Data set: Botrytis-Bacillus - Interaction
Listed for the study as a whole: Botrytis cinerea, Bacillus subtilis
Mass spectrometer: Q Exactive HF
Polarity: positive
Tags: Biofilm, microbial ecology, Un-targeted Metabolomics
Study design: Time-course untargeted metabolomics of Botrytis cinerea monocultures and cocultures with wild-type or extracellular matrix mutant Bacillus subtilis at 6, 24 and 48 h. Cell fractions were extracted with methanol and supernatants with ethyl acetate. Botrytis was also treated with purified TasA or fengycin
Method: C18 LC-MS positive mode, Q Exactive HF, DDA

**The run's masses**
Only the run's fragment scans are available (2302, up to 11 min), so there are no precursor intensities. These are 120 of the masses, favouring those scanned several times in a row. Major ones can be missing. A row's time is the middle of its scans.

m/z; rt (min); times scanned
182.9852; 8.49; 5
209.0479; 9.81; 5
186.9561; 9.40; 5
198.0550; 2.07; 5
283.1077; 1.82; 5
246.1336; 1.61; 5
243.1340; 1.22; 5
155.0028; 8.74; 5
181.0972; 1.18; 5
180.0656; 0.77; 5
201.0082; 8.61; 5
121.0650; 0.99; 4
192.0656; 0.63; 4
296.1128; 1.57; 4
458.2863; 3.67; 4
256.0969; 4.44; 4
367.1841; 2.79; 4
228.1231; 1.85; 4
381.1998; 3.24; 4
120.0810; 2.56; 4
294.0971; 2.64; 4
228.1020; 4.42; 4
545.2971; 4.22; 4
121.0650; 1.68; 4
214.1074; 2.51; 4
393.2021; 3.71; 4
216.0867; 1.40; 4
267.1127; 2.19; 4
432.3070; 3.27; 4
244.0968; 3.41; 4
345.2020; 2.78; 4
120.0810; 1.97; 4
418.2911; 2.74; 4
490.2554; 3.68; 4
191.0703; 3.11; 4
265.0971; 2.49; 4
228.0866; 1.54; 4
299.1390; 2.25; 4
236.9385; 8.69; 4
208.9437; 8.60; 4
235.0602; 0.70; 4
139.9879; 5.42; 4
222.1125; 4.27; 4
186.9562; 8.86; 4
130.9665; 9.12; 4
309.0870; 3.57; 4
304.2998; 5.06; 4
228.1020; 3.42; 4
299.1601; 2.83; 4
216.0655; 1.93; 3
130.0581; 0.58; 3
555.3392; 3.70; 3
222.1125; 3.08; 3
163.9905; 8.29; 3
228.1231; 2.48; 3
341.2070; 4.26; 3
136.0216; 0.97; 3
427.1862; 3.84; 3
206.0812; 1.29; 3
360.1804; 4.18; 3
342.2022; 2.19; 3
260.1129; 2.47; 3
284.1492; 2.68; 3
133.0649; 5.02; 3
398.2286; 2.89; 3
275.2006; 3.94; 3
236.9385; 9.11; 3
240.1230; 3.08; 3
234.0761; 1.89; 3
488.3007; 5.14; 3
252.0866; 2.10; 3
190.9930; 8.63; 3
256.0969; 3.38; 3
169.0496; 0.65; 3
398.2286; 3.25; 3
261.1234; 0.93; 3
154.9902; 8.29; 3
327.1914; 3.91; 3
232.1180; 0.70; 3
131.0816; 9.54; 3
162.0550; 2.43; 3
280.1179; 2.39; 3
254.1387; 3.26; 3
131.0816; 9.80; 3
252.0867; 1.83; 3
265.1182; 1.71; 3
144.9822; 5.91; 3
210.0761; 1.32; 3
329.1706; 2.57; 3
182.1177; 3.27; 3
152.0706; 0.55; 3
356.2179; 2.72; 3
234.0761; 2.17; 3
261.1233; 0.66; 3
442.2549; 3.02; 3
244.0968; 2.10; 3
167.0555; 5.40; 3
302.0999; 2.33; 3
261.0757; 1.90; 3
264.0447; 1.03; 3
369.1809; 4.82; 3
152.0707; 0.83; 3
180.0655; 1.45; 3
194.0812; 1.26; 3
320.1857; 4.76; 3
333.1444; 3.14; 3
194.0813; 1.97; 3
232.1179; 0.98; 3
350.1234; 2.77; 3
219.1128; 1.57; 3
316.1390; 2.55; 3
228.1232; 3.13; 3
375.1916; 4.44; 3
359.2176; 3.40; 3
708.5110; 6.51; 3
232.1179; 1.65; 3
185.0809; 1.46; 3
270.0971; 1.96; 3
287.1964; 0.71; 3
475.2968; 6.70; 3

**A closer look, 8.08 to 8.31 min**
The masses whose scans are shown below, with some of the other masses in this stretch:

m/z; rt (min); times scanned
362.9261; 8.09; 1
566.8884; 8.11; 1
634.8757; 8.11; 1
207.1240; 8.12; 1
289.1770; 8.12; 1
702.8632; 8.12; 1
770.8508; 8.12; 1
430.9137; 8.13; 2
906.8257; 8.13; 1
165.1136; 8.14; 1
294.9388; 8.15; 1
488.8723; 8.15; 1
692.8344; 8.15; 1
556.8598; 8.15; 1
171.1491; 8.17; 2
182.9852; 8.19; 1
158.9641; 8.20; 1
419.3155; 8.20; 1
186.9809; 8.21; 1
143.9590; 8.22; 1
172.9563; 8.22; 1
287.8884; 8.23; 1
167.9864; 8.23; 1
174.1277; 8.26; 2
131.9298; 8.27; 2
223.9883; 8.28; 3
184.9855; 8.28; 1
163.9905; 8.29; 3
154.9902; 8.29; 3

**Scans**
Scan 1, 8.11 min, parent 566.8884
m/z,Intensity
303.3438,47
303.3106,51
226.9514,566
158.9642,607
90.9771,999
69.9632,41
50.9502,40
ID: Reads as salt cluster ion.

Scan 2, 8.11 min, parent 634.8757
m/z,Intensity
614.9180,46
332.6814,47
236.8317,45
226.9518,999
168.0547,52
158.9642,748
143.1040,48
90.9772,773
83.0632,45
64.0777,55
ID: Reads as salt cluster ion.

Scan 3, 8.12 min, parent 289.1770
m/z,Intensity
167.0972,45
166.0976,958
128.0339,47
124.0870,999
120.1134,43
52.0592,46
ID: Likely formula C14H20N6O ([M+H]+, ion C14H21N6O+). A better scan would help confirm this.
Peak assignments: 166.0976 C8H12N3O+; 124.0870 C6H10N3+; 120.1134 C4H14N3O+

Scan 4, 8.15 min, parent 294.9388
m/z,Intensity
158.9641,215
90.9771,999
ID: Reads as salt cluster ion.

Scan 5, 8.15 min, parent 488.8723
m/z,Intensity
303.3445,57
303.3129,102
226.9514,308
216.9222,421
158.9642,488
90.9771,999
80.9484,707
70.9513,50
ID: Reads as inorganic or metal-containing ion.

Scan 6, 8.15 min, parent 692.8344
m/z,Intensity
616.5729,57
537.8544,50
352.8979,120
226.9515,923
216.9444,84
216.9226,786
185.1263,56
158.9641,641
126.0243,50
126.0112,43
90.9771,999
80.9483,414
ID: Reads as inorganic or metal-containing ion.

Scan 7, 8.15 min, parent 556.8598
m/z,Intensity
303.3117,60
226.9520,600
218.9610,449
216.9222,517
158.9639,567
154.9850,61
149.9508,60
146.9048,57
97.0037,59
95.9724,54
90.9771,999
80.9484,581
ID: Reads as inorganic or metal-containing ion.

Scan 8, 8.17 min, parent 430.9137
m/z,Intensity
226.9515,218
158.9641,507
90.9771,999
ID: Reads as salt cluster ion.

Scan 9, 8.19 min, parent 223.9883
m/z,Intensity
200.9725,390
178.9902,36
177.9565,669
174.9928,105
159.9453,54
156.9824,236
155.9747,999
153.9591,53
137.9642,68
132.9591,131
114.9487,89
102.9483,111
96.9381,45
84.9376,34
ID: Reads as inorganic or metal-containing ion.

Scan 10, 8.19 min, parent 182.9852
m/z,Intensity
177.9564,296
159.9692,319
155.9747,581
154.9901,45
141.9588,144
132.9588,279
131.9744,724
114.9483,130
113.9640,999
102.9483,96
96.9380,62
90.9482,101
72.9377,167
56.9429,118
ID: Reads as inorganic or metal-containing ion.

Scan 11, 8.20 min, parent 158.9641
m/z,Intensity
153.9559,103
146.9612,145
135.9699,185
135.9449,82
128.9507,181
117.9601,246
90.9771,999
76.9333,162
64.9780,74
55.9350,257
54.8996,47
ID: Reads as salt cluster ion.

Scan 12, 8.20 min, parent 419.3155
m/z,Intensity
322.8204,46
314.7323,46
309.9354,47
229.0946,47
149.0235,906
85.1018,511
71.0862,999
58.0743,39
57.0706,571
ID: Likely formula C26H42O4 ([M+H]+, ion C26H43O4+).
Peak assignments: 149.0235 C8H5O3+; 85.1018 C6H13+; 71.0862 C5H11+; 57.0706 C4H9+

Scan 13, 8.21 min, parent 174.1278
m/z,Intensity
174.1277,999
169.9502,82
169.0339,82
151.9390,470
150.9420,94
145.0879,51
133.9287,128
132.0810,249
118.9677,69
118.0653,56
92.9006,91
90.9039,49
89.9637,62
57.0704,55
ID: Ion formula C12H16N+; adduct and structure open.

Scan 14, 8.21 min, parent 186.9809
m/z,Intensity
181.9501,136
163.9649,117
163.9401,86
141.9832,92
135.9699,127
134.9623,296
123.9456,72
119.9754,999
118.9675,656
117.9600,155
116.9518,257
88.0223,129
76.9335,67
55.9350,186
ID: Reads as inorganic or metal-containing ion.

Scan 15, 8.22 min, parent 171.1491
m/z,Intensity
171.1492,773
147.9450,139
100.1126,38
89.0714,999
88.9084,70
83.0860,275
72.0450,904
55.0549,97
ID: [M+H]+ of C9H18N2O, probably 3-Cyclohexyl-1,1-dimethylurea, CN(C)C(=O)NC1CCCCC1.
Peak assignments: 171.1492 precursor; 89.0714 C3H9N2O+ (C6H10 lost); 83.0860 C6H11+ from *C1CCCCC1; 72.0450 C3H6NO+ (C6H13N lost); 55.0549 C4H7+
Structure candidates for C9H18N2O [M+H]+, most likely first: 3-Cyclohexyl-1,1-dimethylurea, CN(C)C(=O)NC1CCCCC1 (71%); not listed (29%)

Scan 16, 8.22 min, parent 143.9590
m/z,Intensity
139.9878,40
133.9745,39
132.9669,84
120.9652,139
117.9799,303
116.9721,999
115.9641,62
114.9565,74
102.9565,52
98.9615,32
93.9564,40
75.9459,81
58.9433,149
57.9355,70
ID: Reads as inorganic or metal-containing ion.

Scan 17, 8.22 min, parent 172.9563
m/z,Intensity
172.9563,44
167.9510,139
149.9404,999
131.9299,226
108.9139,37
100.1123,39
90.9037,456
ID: Reads as inorganic or metal-containing ion.

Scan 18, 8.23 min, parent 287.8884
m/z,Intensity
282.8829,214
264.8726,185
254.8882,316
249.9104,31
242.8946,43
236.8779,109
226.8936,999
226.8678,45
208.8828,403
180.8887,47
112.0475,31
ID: Reads as inorganic or metal-containing ion.

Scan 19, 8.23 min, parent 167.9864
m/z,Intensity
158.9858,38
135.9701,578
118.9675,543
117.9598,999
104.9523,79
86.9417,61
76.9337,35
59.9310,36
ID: Reads as inorganic or metal-containing ion.

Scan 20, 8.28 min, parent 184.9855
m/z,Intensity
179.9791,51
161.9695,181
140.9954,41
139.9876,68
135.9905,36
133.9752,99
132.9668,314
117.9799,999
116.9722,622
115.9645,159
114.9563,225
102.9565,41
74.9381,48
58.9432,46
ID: Reads as inorganic or metal-containing ion.

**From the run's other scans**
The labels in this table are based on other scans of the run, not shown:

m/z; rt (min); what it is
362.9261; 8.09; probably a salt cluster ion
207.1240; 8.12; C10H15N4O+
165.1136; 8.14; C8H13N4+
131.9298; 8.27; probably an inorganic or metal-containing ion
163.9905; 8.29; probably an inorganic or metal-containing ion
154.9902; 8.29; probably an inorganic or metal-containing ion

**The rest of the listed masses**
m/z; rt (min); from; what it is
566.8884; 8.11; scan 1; probably a salt cluster ion
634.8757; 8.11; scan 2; probably a salt cluster ion
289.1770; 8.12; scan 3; probably C14H20N6O [M+H]+
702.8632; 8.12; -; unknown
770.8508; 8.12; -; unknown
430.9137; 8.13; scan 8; probably a salt cluster ion
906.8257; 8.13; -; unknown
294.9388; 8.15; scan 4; probably a salt cluster ion
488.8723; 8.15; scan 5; probably an inorganic or metal-containing ion
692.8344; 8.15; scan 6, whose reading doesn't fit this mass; unknown
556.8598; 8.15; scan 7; probably an inorganic or metal-containing ion
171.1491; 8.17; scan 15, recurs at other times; likely 3-Cyclohexyl-1,1-dimethylurea, C9H18N2O [M+H]+ (perhaps background, or a peak's tail)
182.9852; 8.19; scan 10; probably an inorganic or metal-containing ion
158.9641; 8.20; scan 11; probably a salt cluster ion
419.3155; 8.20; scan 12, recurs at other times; probably C26H42O4 [M+H]+ (perhaps background, or a peak's tail)
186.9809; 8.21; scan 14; probably an inorganic or metal-containing ion
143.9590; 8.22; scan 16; probably an inorganic or metal-containing ion
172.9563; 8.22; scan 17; probably an inorganic or metal-containing ion
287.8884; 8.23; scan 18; probably an inorganic or metal-containing ion
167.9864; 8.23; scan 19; probably an inorganic or metal-containing ion
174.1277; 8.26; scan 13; probably C12H16N+
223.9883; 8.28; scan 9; probably an inorganic or metal-containing ion
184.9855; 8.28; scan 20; probably an inorganic or metal-containing ion